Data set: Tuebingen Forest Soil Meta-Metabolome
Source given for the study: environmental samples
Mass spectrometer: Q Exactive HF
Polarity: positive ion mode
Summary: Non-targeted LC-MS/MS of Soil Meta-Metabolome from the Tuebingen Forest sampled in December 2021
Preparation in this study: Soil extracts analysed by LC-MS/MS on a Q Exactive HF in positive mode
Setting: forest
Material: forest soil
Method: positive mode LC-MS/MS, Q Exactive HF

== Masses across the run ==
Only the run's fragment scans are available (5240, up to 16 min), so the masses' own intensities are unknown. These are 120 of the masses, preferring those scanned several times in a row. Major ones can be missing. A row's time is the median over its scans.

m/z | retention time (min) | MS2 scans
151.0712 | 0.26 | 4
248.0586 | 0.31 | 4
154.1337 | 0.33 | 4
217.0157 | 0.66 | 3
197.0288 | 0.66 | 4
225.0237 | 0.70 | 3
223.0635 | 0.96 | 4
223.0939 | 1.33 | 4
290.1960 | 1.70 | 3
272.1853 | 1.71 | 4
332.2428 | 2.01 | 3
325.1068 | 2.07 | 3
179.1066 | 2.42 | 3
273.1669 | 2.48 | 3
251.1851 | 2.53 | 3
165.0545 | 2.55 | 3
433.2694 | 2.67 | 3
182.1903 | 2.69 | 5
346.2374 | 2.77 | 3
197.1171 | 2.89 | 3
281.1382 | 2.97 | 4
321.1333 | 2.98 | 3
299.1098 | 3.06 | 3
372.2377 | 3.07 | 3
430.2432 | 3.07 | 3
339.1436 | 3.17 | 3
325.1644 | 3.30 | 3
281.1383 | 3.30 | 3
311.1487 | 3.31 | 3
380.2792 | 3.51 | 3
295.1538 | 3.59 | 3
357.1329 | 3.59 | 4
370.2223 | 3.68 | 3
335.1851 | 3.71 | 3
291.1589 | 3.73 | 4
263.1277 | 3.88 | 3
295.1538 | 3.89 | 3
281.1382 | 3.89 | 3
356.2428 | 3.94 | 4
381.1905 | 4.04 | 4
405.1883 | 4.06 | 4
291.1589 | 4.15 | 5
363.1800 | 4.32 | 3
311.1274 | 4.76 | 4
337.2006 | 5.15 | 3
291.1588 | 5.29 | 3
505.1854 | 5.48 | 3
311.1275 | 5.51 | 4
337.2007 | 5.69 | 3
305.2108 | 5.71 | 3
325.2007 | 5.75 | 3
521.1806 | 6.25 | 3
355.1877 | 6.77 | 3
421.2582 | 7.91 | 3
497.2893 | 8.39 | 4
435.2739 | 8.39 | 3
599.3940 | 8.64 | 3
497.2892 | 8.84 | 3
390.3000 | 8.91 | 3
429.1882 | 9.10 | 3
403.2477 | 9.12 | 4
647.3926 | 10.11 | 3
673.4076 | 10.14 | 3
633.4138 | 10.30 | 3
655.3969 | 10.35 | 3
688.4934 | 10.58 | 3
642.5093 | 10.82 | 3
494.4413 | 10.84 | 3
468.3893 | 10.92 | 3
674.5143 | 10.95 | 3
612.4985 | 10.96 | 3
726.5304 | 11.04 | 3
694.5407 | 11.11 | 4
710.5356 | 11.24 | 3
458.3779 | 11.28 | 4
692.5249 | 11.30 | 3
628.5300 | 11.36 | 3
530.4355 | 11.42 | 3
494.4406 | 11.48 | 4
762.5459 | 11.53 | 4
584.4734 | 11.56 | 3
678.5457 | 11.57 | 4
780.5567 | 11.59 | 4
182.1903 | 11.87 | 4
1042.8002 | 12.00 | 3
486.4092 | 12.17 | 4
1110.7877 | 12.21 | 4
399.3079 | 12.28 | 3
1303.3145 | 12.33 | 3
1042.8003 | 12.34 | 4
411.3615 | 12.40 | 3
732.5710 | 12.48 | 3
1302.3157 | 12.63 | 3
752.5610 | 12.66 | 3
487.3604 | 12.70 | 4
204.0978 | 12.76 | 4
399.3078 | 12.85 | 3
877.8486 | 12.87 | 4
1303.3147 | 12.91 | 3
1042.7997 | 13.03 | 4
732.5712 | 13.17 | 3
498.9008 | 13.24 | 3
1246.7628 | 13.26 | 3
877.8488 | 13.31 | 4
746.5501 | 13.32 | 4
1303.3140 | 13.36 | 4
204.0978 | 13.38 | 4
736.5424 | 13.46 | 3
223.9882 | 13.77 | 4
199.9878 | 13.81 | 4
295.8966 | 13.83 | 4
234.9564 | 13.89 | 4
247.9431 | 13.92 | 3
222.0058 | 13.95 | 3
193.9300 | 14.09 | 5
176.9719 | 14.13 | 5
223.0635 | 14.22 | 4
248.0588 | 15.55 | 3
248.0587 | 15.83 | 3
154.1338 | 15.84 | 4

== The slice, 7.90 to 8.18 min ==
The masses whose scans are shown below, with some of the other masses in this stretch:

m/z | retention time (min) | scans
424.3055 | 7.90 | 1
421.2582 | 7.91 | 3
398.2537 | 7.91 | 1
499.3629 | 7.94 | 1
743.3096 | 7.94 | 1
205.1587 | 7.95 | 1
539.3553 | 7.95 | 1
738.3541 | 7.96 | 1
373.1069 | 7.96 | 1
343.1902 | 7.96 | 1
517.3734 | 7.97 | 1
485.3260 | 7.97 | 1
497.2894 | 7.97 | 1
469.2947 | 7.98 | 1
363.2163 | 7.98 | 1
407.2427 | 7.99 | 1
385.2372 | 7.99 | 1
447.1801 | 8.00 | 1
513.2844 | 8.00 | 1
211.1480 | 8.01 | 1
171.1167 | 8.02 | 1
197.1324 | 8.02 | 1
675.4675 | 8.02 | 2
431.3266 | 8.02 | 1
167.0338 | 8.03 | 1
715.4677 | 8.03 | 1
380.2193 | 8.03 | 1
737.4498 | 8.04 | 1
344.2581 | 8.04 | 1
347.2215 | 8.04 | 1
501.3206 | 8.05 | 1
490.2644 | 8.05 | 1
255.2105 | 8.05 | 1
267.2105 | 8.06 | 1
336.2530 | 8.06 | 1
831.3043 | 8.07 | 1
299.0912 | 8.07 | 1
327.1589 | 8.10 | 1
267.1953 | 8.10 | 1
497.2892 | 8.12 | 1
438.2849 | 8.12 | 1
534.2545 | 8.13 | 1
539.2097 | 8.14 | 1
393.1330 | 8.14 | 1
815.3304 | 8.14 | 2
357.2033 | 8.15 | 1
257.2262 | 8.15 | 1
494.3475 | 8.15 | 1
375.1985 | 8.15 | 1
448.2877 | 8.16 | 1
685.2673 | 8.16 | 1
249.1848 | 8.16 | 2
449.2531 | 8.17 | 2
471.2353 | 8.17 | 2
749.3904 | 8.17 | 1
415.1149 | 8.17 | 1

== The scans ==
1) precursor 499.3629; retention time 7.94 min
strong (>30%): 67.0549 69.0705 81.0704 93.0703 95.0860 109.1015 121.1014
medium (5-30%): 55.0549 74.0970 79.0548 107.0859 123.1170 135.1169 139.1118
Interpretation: Fragments with one fitting formula: 139.1118 C9H15O+, 123.1170 C9H15+, 109.1015 C8H13+, 107.0859 C8H11+, 95.0860 C7H11+, 93.0703 C7H9+.

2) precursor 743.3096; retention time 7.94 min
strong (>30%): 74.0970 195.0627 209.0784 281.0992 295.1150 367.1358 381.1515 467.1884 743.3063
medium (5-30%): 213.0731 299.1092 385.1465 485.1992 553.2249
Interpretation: Ion C33H52NaO17+, likely [M+Na]+ of C33H52O17; structure open. Class: Carboxylic acids and derivatives.
Fragment ions: 743.3063 = C33H52NaO17+ precursor | 553.2249 = C25H38NaO12+ | 485.1992 = C21H34NaO11+ | 467.1884 = C21H32NaO10+ | 385.1465 = C16H26NaO9+ | 381.1515 = C17H26NaO8+ | 367.1358 = C16H24NaO8+ | 295.1150 = C13H20NaO6+ | 281.0992 = C12H18NaO6+ | 213.0731 = C8H14NaO5+ | 209.0784 = C9H14NaO4+ | 195.0627 = C8H12NaO4+
Candidates for C33H52O17 [M+Na]+, with the chance of each: COC(=O)CC(C)OC(=O)CC(C)OC(=O)CC(C)OC(=O)CC(C)OC(=O)CC(C)OC(=O)CC(C)OC(=O)CC(C)OC(=O)CC(C)O (in silico), p=0.16 | not listed, p=0.84

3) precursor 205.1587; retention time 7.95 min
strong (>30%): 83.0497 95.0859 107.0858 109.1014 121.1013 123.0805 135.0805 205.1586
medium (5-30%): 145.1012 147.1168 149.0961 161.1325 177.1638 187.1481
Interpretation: The ion is C14H21O+.
Fragment ions: 205.1586 = C14H21O+ precursor | 187.1481 = C14H19+ (H2O lost) | 177.1638 = C13H21+ (CO lost) | 161.1325 = C12H17+ (C2H4O lost) | 135.0805 = C9H11O+ (C5H10 lost) | 123.0805 = C8H11O+ (C6H10 lost) | 109.1014 = C8H13+ (C6H8O lost) | 107.0858 = C8H11+ (C6H10O lost) | 95.0859 = C7H11+ | 83.0497 = C5H7O+

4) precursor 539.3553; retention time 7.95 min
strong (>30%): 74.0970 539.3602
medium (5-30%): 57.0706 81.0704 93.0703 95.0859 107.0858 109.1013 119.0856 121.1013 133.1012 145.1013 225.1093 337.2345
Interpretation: Fragments with one fitting formula: 119.0856 C9H11+, 109.1013 C8H13+, 107.0858 C8H11+, 95.0859 C7H11+, 93.0703 C7H9+, 81.0704 C6H9+.

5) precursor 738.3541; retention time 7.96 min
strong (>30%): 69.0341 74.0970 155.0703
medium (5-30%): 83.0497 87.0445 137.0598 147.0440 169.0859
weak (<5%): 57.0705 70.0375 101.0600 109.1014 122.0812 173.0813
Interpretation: Elutes with scan 2, and the two masses fit one molecule, C33H52O17, as [M+Na]+ there and [M+NH4]+ here. The ion is then C33H56NO17+.
Fragment ions: 173.0813 = C8H13O4+ | 169.0859 = C9H13O3+ | 155.0703 = C8H11O3+ | 147.0440 = C9H7O2+ | 137.0598 = C8H9O2+ | 109.1014 = C8H13+ | 87.0445 = C4H7O2+ | 83.0497 = C5H7O+ | 69.0341 = C4H5O+

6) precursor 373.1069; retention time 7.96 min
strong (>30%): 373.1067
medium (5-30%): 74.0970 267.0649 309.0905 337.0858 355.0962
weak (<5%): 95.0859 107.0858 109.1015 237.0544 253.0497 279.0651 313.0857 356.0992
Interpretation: Ion formula probably C23H17O5+.
Fragment ions: 373.1067 = C23H17O5+ precursor | 355.0962 = C23H15O4+ (H2O lost) | 337.0858 = C23H13O3+ (2 H2O lost) | 313.0857 = C21H13O3+ (C2H4O2 lost) | 309.0905 = C22H13O2+ (CH2O2 + H2O lost) | 279.0651 = C17H11O4+ (C6H6O lost) | 267.0649 = C16H11O4+ | 253.0497 = C15H9O4+ | 237.0544 = C15H9O3+

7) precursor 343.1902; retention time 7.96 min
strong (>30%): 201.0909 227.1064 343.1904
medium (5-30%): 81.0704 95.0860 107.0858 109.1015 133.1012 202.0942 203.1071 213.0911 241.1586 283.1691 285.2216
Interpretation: Ion C21H27O4+, likely [M+H]+ of C21H26O4; structure open.
Fragment ions: 343.1904 = C21H27O4+ precursor | 283.1691 = C19H23O2+ (C2H4O2 lost) | 241.1586 = C17H21O+ | 227.1064 = C15H15O2+ | 213.0911 = C14H13O2+ | 203.1071 = C13H15O2+ | 201.0909 = C13H13O2+ | 109.1015 = C8H13+ | 107.0858 = C8H11+ | 95.0860 = C7H11+ | 81.0704 = C6H9+

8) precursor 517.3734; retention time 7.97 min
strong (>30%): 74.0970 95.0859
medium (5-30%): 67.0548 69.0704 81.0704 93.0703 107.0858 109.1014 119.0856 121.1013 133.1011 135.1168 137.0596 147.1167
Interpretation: Fragments with one fitting formula: 119.0856 C9H11+, 109.1014 C8H13+, 107.0858 C8H11+, 95.0859 C7H11+, 93.0703 C7H9+, 81.0704 C6H9+, 74.0970 C4H12N+.

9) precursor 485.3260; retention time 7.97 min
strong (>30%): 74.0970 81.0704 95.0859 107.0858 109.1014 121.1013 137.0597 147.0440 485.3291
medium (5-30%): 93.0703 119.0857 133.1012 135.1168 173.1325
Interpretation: The ion is C30H45O5+.
Fragment ions: 485.3291 = C30H45O5+ precursor | 147.0440 = C9H7O2+ | 137.0597 = C8H9O2+ | 119.0857 = C9H11+ | 109.1014 = C8H13+ | 107.0858 = C8H11+ | 95.0859 = C7H11+ | 93.0703 = C7H9+ | 81.0704 = C6H9+

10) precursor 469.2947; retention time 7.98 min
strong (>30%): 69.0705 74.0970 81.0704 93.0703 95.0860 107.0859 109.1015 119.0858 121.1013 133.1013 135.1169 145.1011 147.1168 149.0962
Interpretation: Ion formula probably C29H41O5+.
Fragment ions: 119.0858 = C9H11+ | 109.1015 = C8H13+ | 107.0859 = C8H11+ | 95.0860 = C7H11+ | 93.0703 = C7H9+ | 81.0704 = C6H9+ | 69.0705 = C5H9+

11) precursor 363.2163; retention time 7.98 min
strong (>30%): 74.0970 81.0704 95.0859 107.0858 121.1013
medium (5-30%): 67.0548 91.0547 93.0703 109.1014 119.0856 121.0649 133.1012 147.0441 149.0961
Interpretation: Ion C21H31O5+, likely [M+H]+ of C21H30O5; structure open.
Fragment ions: 147.0441 = C9H7O2+ | 121.0649 = C8H9O+ | 119.0856 = C9H11+ | 109.1014 = C8H13+ | 107.0858 = C8H11+ | 95.0859 = C7H11+ | 93.0703 = C7H9+ | 91.0547 = C7H7+ | 81.0704 = C6H9+ | 67.0548 = C5H7+
Candidates for C21H30O5 [M+H]+, with the chance of each: COC1C=C(CCC2(C)C(C)CCC3(C)C(C(=O)O)=CCCC32)C(=O)O1, p=0.07 | COC1C=C(C(=O)O)C2(C)CCC(C)C(C)(CCC3=CCOC3=O)C2C1, p=0.07 | C=C1CCC2C(C)(C(=O)O)CCCC2(C)C1CCC1=CC(OC)OC1=O, p=0.07 | not listed, p=0.79

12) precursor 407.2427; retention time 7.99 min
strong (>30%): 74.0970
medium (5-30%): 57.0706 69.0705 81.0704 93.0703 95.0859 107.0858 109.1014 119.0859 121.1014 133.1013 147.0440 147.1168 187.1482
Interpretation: Fragments with one fitting formula: 119.0859 C9H11+, 109.1014 C8H13+, 107.0858 C8H11+, 95.0859 C7H11+, 93.0703 C7H9+.

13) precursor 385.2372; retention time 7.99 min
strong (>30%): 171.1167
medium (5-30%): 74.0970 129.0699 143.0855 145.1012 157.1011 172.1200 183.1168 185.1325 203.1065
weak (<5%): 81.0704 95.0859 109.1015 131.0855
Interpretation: Ion C24H33O4+, likely [M+H]+ of C24H32O4; structure open. Class: Prenol lipids.
Fragment ions: 203.1065 = C13H15O2+ | 185.1325 = C14H17+ | 183.1168 = C14H15+ | 143.0855 = C11H11+ | 129.0699 = C10H9+ | 109.1015 = C8H13+ | 95.0859 = C7H11+ | 81.0704 = C6H9+
Candidates, with the chance of each: Abiesadine i, CC(C)(O)c1ccc2c(c1)CCC1C(C)(COC(=O)CCC(=O)O)CCCC21C as [M+H-H2O]+, p=0.09 | C=C(C)c1ccc2c(c1)CCC1C(C)(COC(=O)CCC(=O)O)CCCC21C as [M+H]+ (in silico), p=0.03 | not listed, p=0.88

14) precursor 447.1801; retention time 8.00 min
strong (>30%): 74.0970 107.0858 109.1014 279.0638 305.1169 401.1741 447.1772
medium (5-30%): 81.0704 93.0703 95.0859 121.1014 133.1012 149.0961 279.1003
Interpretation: Fragments with one fitting formula: 109.1014 C8H13+, 107.0858 C8H11+, 95.0859 C7H11+, 93.0703 C7H9+, 81.0704 C6H9+.

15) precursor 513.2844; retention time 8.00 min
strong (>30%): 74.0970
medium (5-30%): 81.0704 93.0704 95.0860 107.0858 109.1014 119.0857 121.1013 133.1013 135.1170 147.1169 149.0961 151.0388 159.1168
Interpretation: Fragments with one fitting formula: 151.0388 C8H7O3+, 119.0857 C9H11+, 109.1014 C8H13+, 107.0858 C8H11+, 95.0860 C7H11+, 93.0704 C7H9+, 81.0704 C6H9+.

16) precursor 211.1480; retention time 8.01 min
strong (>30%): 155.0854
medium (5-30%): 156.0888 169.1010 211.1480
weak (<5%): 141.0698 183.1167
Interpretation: The ion is C16H19+.
Fragment ions: 211.1480 = C16H19+ precursor | 183.1167 = C14H15+ (C2H4 lost) | 169.1010 = C13H13+ (C3H6 lost) | 155.0854 = C12H11+ (C4H8 lost) | 141.0698 = C11H9+ (C5H10 lost)

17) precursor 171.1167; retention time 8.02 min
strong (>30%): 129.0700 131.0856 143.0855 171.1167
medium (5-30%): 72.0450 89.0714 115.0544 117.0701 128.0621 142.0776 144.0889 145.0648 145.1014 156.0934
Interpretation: The ion is C13H15+.
Fragment ions: 156.0934 = C12H12+• | 143.0855 = C11H11+ (C2H4 lost) | 142.0776 = C11H10+• | 129.0700 = C10H9+ (C3H6 lost) | 128.0621 = C10H8+• | 117.0701 = C9H9+ (C4H6 lost) | 115.0544 = C9H7+ (C4H8 lost)

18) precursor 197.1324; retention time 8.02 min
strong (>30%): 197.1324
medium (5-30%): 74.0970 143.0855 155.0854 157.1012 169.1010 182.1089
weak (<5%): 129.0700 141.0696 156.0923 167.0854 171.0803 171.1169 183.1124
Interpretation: The ion is C15H17+.
Fragment ions: 197.1324 = C15H17+ precursor | 182.1089 = C14H14+• | 169.1010 = C13H13+ (C2H4 lost) | 167.0854 = C13H11+ (C2H6 lost) | 155.0854 = C12H11+ (C3H6 lost) | 143.0855 = C11H11+ (C4H6 lost) | 141.0696 = C11H9+ (C4H8 lost) | 129.0700 = C10H9+ (C5H8 lost)

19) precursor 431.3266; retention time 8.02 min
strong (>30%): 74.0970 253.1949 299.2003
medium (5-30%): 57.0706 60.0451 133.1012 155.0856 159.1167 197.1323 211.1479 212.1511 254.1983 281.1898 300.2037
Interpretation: Ion formula probably C26H43N2O3+.
Fragment ions: 299.2003 = C20H27O2+ | 253.1949 = C19H25+ | 211.1479 = C16H19+ | 197.1323 = C15H17+ | 155.0856 = C12H11+ | 74.0970 = C4H12N+ | 60.0451 = C2H6NO+ | 57.0706 = C4H9+

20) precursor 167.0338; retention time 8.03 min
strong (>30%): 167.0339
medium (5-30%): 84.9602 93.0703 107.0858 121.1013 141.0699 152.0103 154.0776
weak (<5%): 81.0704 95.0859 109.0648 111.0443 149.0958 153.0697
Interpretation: Ion formula probably C8H7O4+.

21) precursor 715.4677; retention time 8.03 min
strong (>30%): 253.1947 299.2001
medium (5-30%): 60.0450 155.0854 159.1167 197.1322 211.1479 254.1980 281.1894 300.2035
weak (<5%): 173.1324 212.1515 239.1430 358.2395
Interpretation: The ion is C44H63N2O6+.
Fragment ions: 299.2001 = C20H27O2+ | 281.1894 = C20H25O+ | 253.1947 = C19H25+ | 211.1479 = C16H19+ | 197.1322 = C15H17+ | 155.0854 = C12H11+ | 60.0450 = C2H6NO+
Candidates for C22H31NO3 [2M+H]+, with the chance of each: CC(=O)NC1CC2C(C)(C(=O)O)CCCC2(C)c2ccc(C(C)C)cc21 (in silico), p=0.21 | not listed, p=0.79

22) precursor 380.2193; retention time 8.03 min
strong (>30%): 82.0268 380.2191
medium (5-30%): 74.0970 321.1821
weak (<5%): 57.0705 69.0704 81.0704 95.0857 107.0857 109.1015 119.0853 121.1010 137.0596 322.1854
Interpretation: Ion C22H31NNaO3+, likely [M+Na]+ of C22H31NO3; structure open. Class: Prenol lipids. Another ion of the same compound would help confirm this.
Fragment ions: 380.2191 = C22H31NNaO3+ precursor | 321.1821 = C20H26NaO2+ (C2H5NO lost) | 107.0857 = C8H11+ | 95.0857 = C7H11+ | 82.0268 = C2H5NNaO+ | 81.0704 = C6H9+ | 74.0970 = C4H12N+

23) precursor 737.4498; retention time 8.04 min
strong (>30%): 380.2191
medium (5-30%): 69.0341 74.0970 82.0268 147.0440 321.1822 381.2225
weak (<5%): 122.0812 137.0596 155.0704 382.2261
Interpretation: Elutes with scan 22, and together they fit one molecule, C22H31NO3, as [M+Na]+ there and [2M+Na]+ here. That would make the ion C44H62N2NaO6+.
Fragment ions: 380.2191 = C22H31NNaO3+ | 155.0704 = C8H11O3+ | 147.0440 = C9H7O2+ | 82.0268 = C2H5NNaO+ | 74.0970 = C4H12N+ | 69.0341 = C4H5O+

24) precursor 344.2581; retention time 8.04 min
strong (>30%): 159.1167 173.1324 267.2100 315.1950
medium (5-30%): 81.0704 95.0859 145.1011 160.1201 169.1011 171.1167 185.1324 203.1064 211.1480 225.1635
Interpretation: Ion C22H34NO2+, likely [M+H]+ of C22H33NO2; structure open. Class: Prenol lipids.
Fragment ions: 267.2100 = C20H27+ (C2H7NO2 lost) | 225.1635 = C17H21+ | 211.1480 = C16H19+ | 203.1064 = C13H15O2+ | 185.1324 = C14H17+ | 169.1011 = C13H13+ | 95.0859 = C7H11+ | 81.0704 = C6H9+

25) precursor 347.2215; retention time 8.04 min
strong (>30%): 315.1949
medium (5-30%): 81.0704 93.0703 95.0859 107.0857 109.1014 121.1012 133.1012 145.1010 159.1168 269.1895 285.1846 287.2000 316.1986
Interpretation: The ion is C21H31O4+.
Fragment ions: 315.1949 = C20H27O3+ (CH4O lost) | 287.2000 = C19H27O2+ (C2H4O2 lost) | 285.1846 = C19H25O2+ (C2H6O2 lost) | 269.1895 = C19H25O+ (C2H6O3 lost) | 109.1014 = C8H13+ | 107.0857 = C8H11+ | 95.0859 = C7H11+ | 93.0703 = C7H9+ | 81.0704 = C6H9+

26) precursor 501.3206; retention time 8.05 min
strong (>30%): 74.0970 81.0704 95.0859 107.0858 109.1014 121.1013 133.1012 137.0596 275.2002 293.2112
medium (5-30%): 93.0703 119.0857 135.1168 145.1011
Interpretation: The ion is C30H45O6+.
Fragment ions: 293.2112 = C18H29O3+ | 275.2002 = C18H27O2+ | 137.0596 = C8H9O2+ | 119.0857 = C9H11+ | 109.1014 = C8H13+ | 107.0858 = C8H11+ | 95.0859 = C7H11+ | 93.0703 = C7H9+ | 81.0704 = C6H9+

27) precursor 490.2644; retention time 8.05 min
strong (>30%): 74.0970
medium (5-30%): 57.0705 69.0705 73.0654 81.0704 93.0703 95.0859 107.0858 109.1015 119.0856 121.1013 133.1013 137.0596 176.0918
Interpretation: Ion formula probably C23H40NO10+.
Fragment ions: 176.0918 = C7H14NO4+ | 137.0596 = C8H9O2+ | 119.0856 = C9H11+ | 109.1015 = C8H13+ | 107.0858 = C8H11+ | 95.0859 = C7H11+ | 93.0703 = C7H9+ | 81.0704 = C6H9+ | 74.0970 = C4H12N+ | 73.0654 = C4H9O+ | 69.0705 = C5H9+ | 57.0705 = C4H9+

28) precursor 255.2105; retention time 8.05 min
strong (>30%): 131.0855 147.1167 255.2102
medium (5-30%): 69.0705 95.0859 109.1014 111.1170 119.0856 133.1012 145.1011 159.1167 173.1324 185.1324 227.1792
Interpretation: The ion is C19H27+.
Fragment ions: 255.2102 = C19H27+ precursor | 227.1792 = C17H23+ (C2H4 lost) | 185.1324 = C14H17+ (C5H10 lost) | 119.0856 = C9H11+ | 111.1170 = C8H15+ | 109.1014 = C8H13+ | 95.0859 = C7H11+ | 69.0705 = C5H9+

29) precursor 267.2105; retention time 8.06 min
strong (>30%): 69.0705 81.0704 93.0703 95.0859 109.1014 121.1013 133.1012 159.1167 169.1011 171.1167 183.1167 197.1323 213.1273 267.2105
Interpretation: The ion is C20H27+.
Fragment ions: 267.2105 = C20H27+ precursor | 197.1323 = C15H17+ (C5H10 lost) | 183.1167 = C14H15+ (C6H12 lost) | 169.1011 = C13H13+ (C7H14 lost) | 109.1014 = C8H13+ | 95.0859 = C7H11+ | 93.0703 = C7H9+ | 81.0704 = C6H9+ | 69.0705 = C5H9+

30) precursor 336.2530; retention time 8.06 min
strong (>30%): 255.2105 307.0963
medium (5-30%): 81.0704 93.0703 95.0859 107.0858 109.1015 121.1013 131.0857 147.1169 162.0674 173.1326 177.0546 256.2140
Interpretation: Ion C20H34NO3+, likely [M+NH4]+ of C20H30O3; structure open.
Fragment ions: 255.2105 = C19H27+ | 177.0546 = C10H9O3+ | 162.0674 = C10H10O2+• | 109.1015 = C8H13+ | 107.0858 = C8H11+ | 95.0859 = C7H11+ | 93.0703 = C7H9+ | 81.0704 = C6H9+

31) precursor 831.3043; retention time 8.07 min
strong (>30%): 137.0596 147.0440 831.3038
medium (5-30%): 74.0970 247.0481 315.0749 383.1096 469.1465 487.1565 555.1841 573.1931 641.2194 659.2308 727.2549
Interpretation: Unassigned.

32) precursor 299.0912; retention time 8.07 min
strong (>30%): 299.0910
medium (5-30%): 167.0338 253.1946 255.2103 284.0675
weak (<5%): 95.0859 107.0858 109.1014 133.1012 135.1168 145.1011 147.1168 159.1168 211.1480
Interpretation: Ion C17H15O5+, likely [M+H]+ of C17H14O5; structure open.

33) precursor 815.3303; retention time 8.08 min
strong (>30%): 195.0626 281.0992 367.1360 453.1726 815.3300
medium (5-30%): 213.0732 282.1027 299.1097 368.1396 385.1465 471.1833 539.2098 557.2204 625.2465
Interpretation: Likely CC(O)CC(=O)OC(C)CC(=O)OC(C)CC(=O)OC(C)CC(=O)OC(C)CC(=O)OC(C)CC(=O)OC(C)CC(=O)OC(C)CC(=O)OC(C)CC(=O)O (C36H56O19, [M+Na]+). Class: Carboxylic acids and derivatives.
Fragment ions: 815.3300 = C36H56NaO19+ precursor | 625.2465 = C28H42NaO14+ | 557.2204 = C24H38NaO13+ | 539.2098 = C24H36NaO12+ | 471.1833 = C20H32NaO11+ | 453.1726 = C20H30NaO10+ | 385.1465 = C16H26NaO9+ | 367.1360 = C16H24NaO8+ | 299.1097 = C12H20NaO7+ | 281.0992 = C12H18NaO6+ | 213.0732 = C8H14NaO5+ | 195.0626 = C8H12NaO4+
Candidates for C36H56O19 [M+Na]+, with the chance of each: CC(O)CC(=O)OC(C)CC(=O)OC(C)CC(=O)OC(C)CC(=O)OC(C)CC(=O)OC(C)CC(=O)OC(C)CC(=O)OC(C)CC(=O)OC(C)CC(=O)O, p=0.78 | not listed, p=0.22

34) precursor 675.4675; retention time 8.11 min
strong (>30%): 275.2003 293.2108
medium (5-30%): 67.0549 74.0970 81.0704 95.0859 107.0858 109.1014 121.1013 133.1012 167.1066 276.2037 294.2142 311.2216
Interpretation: Fragments with one fitting formula: 109.1014 C8H13+, 107.0858 C8H11+, 95.0859 C7H11+, 81.0704 C6H9+.

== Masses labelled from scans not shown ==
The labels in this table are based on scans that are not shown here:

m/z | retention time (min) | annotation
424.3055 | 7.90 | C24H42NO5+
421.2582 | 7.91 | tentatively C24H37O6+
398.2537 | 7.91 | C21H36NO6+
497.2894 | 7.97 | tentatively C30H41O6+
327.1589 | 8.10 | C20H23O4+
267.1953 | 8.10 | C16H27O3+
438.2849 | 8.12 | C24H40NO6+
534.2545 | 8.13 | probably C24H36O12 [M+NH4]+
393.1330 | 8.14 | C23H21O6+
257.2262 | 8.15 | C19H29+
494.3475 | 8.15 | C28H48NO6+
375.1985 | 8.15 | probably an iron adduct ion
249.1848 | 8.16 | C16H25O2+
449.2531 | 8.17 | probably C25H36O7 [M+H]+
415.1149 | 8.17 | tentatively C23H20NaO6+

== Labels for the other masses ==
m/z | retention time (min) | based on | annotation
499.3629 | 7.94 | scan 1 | unknown
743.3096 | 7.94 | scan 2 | probably C33H52O17 [M+Na]+
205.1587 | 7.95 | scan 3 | C14H21O+
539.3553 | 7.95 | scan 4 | unknown
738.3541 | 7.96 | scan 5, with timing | probably [M+NH4]+ of the molecule that gives 743.3096 (C33H52O17)
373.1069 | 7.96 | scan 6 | tentatively C23H17O5+
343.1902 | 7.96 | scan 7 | probably C21H26O4 [M+H]+
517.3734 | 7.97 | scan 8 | unknown
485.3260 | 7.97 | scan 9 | C30H45O5+
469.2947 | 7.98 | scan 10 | tentatively C29H41O5+
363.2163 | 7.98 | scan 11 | probably C21H30O5 [M+H]+
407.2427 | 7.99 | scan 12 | unknown
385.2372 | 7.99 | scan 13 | probably C24H32O4 [M+H]+
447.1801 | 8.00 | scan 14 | unknown
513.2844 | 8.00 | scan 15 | unknown
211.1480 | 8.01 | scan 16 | C16H19+
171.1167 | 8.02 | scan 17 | C13H15+
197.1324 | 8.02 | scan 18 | C15H17+
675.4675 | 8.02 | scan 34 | unknown
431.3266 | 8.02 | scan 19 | tentatively C26H43N2O3+
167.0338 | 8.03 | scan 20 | tentatively C8H7O4+
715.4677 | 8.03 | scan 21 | C44H63N2O6+
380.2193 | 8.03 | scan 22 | probably C22H31NO3 [M+Na]+
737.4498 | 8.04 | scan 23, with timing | probably [2M+Na]+ of the molecule that gives 380.2193 (C22H31NO3)
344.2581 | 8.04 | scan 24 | probably C22H33NO2 [M+H]+
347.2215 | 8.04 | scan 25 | C21H31O4+
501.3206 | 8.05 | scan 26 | C30H45O6+
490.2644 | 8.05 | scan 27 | tentatively C23H40NO10+
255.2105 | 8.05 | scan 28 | C19H27+
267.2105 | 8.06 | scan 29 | C20H27+
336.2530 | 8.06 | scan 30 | probably C20H30O3 [M+NH4]+
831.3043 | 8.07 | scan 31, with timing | probably [M+K]+ of the molecule that gives 815.3304 (C36H56O19), usually a lab contaminant
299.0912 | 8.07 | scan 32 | probably C17H14O5 [M+H]+
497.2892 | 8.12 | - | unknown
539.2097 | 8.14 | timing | probably [M+Na]+ of the molecule that gives 534.2545 (C24H36O12)
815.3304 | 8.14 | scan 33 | likely CC(O)CC(=O)OC(C)CC(=O)OC(C)CC(=O)OC(C)CC(=O)OC(C)CC(=O)OC(C)CC(=O)OC(C)CC(=O)OC(C)CC(=O)OC(C)CC(=O)O, C36H56O19 [M+Na]+, usually a lab contaminant
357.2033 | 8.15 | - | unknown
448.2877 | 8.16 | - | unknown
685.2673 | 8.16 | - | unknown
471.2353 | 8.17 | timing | probably [M+Na]+ of the molecule that gives 449.2531 (C25H36O7)
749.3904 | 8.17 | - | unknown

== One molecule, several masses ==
- At 7.94 min, 2 masses probably come from one molecule, C33H52O17: 743.3096 [M+Na]+ and 738.3541 [M+NH4]+.
- At 8.03 min, 2 masses probably come from one molecule, C22H31NO3: 380.2193 [M+Na]+ and 737.4498 [2M+Na]+.
- At 8.13 min, 2 masses probably come from one molecule, C24H36O12: 534.2545 [M+NH4]+ and 539.2097 [M+Na]+.
- At 8.14 min, 2 masses probably come from one molecule, likely CC(O)CC(=O)OC(C)CC(=O)OC(C)CC(=O)OC(C)CC(=O)OC(C)CC(=O)OC(C)CC(=O)OC(C)CC(=O)OC(C)CC(=O)OC(C)CC(=O)O (C36H56O19), usually a lab contaminant: 815.3304 [M+Na]+ and 831.3043 [M+K]+.
- At 8.17 min, 2 masses probably come from one molecule, C25H36O7: 449.2531 [M+H]+ and 471.2353 [M+Na]+.